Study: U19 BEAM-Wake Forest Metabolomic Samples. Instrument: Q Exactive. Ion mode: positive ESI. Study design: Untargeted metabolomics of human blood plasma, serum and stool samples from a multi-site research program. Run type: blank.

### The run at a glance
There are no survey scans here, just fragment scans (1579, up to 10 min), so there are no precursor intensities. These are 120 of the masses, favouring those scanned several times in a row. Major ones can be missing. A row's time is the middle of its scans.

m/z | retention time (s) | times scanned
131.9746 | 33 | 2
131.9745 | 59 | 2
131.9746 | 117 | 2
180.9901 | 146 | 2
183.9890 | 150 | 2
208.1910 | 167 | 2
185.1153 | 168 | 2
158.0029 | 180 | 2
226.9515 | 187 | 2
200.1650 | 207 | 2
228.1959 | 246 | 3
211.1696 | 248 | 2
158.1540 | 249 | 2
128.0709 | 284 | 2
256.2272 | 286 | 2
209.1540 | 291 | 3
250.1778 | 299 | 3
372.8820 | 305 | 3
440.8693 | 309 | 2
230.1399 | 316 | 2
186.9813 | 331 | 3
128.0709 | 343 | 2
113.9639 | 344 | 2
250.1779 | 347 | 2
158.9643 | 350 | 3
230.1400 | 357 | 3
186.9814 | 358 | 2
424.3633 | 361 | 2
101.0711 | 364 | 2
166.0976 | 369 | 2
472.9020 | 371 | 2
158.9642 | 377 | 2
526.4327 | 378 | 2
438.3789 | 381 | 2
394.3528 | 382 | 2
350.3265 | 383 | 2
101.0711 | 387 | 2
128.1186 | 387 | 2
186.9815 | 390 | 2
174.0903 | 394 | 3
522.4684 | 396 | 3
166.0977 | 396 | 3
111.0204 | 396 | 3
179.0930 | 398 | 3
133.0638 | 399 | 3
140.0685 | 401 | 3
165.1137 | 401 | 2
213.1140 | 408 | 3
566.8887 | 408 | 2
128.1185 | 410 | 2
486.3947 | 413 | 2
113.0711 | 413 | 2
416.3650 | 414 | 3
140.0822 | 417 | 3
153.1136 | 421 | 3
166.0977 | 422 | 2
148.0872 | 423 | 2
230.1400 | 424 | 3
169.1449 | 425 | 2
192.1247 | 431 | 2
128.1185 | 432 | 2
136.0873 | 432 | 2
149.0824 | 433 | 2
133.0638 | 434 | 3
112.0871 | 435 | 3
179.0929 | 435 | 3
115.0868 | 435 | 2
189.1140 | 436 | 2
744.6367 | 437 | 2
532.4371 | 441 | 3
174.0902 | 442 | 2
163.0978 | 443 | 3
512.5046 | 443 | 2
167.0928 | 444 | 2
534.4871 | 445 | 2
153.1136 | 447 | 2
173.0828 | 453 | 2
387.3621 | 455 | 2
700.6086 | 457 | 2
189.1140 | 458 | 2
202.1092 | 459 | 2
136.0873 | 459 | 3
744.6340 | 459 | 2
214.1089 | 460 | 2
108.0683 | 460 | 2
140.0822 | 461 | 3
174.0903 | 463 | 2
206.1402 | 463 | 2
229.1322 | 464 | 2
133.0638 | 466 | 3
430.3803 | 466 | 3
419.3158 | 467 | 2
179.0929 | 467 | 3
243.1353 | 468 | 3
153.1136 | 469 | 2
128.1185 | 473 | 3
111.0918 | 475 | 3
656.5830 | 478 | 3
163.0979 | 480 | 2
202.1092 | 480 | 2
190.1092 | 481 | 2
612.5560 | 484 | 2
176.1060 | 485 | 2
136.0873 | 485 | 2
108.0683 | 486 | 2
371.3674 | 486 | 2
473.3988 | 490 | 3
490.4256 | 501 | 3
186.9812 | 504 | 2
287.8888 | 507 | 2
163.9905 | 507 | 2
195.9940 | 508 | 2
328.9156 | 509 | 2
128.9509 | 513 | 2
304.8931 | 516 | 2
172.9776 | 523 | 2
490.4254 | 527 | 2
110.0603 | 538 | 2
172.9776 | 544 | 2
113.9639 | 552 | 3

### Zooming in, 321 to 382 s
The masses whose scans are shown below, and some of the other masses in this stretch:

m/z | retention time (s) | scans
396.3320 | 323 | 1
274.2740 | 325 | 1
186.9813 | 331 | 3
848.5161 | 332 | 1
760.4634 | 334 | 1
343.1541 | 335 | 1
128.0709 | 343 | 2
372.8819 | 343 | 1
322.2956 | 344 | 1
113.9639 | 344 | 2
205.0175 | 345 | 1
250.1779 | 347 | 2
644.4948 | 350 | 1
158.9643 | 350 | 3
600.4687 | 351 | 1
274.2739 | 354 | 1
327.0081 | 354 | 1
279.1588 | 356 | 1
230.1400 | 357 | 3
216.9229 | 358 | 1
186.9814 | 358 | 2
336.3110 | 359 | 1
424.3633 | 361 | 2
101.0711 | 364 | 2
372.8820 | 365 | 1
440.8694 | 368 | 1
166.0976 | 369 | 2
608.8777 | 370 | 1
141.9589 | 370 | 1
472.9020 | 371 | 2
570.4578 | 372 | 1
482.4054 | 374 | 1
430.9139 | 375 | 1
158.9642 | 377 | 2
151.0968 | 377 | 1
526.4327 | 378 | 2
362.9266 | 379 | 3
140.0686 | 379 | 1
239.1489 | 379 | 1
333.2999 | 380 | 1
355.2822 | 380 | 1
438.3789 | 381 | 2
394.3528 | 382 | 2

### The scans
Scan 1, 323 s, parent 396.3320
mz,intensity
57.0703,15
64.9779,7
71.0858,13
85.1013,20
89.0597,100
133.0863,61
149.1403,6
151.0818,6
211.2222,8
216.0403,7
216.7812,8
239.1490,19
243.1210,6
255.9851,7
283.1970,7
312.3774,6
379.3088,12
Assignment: Likely formula C20H42O6 ([M+NH4]+, ion C20H46NO6+). (p = 0.94). Class: Organooxygen compounds.
Ranked candidates for C20H42O6 [M+NH4]+:
2-[2-[2-[2-(2-decoxyethoxy)ethoxy]ethoxy]ethoxy]ethanol, CCCCCCCCCCOCCOCCOCCOCCOCCO, p=52%
CCCCC(C)CCCCOCCOCCOCCOCCOCCO, p=6%
CCCCCCC(C)CCOCCOCCOCCOCCOCCO, p=5%
CC(C)CCCCCCCOCCOCCOCCOCCOCCO, p=4%
CCCCCC(C)CCCOCCOCCOCCOCCOCCO, p=4%
none of these, p=29%
Peak formulas, by exact mass:
239.1490: C10H23O6+
133.0863: C6H13O3+
89.0597: C4H9O2+
85.1013: C6H13+
71.0858: C5H11+
57.0703: C4H9+

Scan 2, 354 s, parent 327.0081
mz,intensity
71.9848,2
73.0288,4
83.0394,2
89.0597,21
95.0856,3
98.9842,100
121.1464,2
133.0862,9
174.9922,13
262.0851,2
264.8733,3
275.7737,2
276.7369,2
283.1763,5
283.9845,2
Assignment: The ion is C9H19Cl3O4P+. (p = 0.98). Class: Organic phosphoric acids and derivatives.
Ranked candidates for C9H18Cl3O4P [M+H]+:
Tris(1-chloro-2-propyl)phosphate, CC(CCl)OP(=O)(OC(C)CCl)OC(C)CCl, p=28%
bis(1-chloropropan-2-yl) 2-chloropropyl phosphate, CC(Cl)COP(=O)(OC(C)CCl)OC(C)CCl, p=5%
Tris(2-chloropropyl) phosphate, CC(Cl)COP(=O)(OCC(C)Cl)OCC(C)Cl, p=4%
none of these, p=63%

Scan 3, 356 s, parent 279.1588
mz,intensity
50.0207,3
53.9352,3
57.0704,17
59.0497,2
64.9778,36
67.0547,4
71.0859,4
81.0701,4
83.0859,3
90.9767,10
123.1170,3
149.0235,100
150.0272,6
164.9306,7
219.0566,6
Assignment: Likely formula C16H22O4 ([M+H]+, ion C16H23O4+). (p = 0.91). Class: Benzene and substituted derivatives.
Ranked candidates for C16H22O4 [M+H]+:
Dibutyl phthalate, CCCCOC(=O)c1ccccc1C(=O)OCCCC, p=13%
Octyl hydrogen phthalate, CCCCCCCCOC(=O)c1ccccc1C(=O)O, p=6%
Diisobutyl phthalate, CC(C)COC(=O)c1ccccc1C(=O)OCC(C)C, p=4%
none of these, p=77%
Peak formulas, by exact mass:
149.0235: C8H5O3+
71.0859: C5H11+
57.0704: C4H9+

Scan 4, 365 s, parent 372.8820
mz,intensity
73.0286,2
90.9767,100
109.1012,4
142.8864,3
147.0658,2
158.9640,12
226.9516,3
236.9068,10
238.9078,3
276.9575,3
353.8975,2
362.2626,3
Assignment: Reads as inorganic or metal-containing ion. (p = 0.80)

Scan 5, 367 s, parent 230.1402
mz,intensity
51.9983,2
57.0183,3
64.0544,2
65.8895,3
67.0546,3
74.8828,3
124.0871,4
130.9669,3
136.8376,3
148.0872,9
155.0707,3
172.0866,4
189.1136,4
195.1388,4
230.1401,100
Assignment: Tentative composition C12H16N5+. This scan alone may not settle the call.

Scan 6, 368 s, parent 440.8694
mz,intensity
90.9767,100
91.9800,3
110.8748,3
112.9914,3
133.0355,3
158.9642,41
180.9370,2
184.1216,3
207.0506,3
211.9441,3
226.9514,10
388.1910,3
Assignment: Reads as inorganic or metal-containing ion. (p = 0.80)

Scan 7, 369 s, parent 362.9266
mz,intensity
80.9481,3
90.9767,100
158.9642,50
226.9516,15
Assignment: Reads as salt cluster ion. (p = 0.94)

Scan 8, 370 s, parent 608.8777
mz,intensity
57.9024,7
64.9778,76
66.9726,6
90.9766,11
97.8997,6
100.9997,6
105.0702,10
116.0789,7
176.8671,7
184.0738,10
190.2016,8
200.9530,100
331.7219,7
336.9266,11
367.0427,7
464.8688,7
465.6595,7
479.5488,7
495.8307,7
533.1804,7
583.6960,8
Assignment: Reads as inorganic or metal-containing ion. (p = 0.80)

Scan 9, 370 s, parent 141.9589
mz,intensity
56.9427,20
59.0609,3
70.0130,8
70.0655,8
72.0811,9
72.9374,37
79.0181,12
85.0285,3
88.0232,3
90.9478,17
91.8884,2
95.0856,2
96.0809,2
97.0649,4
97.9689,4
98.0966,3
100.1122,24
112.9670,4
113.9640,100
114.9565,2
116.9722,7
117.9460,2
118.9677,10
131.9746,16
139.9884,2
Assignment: Reads as inorganic or metal-containing ion. (p = 0.80)

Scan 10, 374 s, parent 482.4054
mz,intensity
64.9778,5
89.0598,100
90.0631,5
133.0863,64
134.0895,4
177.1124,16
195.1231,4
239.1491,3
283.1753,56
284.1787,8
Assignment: Likely formula C25H52O7 ([M+NH4]+, ion C25H56NO7+). (p = 0.88). Class: Organooxygen compounds.
Ranked candidates for C25H52O7 [M+NH4]+:
CCCCCCCCCCCCCOCCOCCOCCOCCOCCOCCO, p=27%
CCCCCCCCCCCC(C)OCCOCCOCCOCCOCCOCCO (in silico), p=8%
none of these, p=65%
Peak formulas, by exact mass:
283.1753: C12H27O7+

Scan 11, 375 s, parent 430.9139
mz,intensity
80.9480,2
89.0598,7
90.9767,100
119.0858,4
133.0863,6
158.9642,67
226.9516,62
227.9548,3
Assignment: Reads as salt cluster ion. (p = 0.84)

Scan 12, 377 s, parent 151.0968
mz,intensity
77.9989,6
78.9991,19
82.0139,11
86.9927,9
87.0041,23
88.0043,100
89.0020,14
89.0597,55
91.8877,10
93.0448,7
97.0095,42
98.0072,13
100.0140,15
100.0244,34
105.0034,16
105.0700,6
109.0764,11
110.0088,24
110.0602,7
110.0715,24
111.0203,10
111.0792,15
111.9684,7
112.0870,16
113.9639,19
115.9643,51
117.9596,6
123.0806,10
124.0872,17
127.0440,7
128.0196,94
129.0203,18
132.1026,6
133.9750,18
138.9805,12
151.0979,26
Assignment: Likely formula C6H14O4 ([M+H]+, ion C6H15O4+). Much of the strong signal is not assigned to this ion.

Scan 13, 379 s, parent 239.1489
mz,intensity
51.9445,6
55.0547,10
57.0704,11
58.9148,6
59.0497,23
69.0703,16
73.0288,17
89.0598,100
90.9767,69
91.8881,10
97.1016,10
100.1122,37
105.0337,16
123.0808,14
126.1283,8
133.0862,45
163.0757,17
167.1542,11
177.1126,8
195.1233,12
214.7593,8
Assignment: Likely pentaethylene glycol, OCCOCCOCCOCCOCCO (C10H22O6, [M+H]+). (p = 0.83). Class: Organooxygen compounds.
Ranked candidates for C10H22O6 [M+H]+:
pentaethylene glycol, OCCOCCOCCOCCOCCO, p=83%
none of these, p=17%
Peak formulas, by exact mass:
195.1233: C8H19O5+ (loss of C2H4O)
177.1126: C8H17O4+ (loss of C2H6O2)
133.0862: C6H13O3+
123.0808: C8H11O+
105.0337: C7H5O+
97.1016: C7H13+
89.0598: C4H9O2+
73.0288: C3H5O2+
69.0703: C5H9+
59.0497: C3H7O+
57.0704: C4H9+
55.0547: C4H7+

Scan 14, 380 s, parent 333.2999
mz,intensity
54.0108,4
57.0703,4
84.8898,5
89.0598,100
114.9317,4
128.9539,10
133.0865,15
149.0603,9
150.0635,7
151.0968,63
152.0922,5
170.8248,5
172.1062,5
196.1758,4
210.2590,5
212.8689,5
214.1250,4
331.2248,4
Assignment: Tentatively 2-[2-(2-tridecoxyethoxy)ethoxy]ethanol, CCCCCCCCCCCCCOCCOCCOCCO or a related isomer (C19H40O4, [M+H]+). (p = 0.68). Class: Organooxygen compounds.
Peak formulas, by exact mass:
151.0968: C6H15O4+

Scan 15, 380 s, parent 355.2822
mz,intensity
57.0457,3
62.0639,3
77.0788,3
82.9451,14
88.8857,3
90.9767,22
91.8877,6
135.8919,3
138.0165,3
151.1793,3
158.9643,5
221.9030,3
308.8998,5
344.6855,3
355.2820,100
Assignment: Elutes with scan 14, and together they fit one molecule, C19H40O4, as [M+H]+ there and [M+Na]+ here. The ion is then C19H40NaO4+.

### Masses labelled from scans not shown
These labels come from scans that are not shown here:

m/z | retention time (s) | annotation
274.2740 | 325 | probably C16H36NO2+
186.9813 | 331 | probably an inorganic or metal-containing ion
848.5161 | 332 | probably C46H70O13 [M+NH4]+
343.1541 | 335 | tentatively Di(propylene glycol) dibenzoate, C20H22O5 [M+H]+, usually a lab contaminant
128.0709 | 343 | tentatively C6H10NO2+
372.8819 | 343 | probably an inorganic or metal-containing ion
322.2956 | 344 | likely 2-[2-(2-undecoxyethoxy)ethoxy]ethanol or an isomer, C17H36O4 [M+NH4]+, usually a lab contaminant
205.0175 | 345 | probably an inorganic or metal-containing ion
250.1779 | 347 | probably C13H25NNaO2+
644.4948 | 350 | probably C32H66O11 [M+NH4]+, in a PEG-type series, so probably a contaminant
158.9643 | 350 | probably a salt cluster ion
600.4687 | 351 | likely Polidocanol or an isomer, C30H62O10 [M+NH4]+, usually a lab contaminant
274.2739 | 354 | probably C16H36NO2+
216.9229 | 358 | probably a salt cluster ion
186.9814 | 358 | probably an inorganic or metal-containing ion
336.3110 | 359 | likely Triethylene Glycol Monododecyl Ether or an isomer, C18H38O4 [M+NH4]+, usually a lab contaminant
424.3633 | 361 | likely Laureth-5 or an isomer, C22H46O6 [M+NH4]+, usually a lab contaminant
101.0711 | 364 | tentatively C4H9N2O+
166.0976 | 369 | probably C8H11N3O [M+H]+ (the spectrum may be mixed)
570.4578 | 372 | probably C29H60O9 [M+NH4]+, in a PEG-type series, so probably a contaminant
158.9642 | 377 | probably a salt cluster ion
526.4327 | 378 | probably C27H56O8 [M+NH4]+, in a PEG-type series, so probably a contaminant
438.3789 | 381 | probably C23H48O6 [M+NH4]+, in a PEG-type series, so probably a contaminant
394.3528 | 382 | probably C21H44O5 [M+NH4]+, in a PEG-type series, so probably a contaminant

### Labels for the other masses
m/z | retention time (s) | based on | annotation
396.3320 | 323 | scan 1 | probably C20H42O6 [M+NH4]+
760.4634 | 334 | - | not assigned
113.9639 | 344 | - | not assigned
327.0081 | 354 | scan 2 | C9H19Cl3O4P+
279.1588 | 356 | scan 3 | probably C16H22O4 [M+H]+
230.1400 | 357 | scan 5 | tentatively C12H16N5+
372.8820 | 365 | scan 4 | probably an inorganic or metal-containing ion
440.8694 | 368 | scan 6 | probably an inorganic or metal-containing ion
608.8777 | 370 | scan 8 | probably an inorganic or metal-containing ion
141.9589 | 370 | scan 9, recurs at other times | probably an inorganic or metal-containing ion (perhaps background, or a peak's tail)
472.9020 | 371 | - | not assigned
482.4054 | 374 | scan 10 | probably C25H52O7 [M+NH4]+, in a PEG-type series, so probably a contaminant
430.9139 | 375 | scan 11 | probably a salt cluster ion
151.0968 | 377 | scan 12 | probably C6H14O4 [M+H]+ (the spectrum may be mixed)
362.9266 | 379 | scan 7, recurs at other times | probably a salt cluster ion (perhaps background, or a peak's tail)
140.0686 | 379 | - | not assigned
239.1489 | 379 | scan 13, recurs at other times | likely pentaethylene glycol, C10H22O6 [M+H]+, usually a lab contaminant (perhaps background, or a peak's tail)
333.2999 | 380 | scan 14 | tentatively 2-[2-(2-tridecoxyethoxy)ethoxy]ethanol or an isomer, C19H40O4 [M+H]+, usually a lab contaminant
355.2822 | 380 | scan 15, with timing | probably [M+Na]+ of the molecule that gives 333.2999 (tentatively 2-[2-(2-tridecoxyethoxy)ethoxy]ethanol or an isomer), usually a lab contaminant

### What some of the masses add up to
- At 380 s, 2 masses probably come from one molecule, tentatively 2-[2-(2-tridecoxyethoxy)ethoxy]ethanol or an isomer (C19H40O4), usually a lab contaminant: 333.2999 [M+H]+ and 355.2822 [M+Na]+.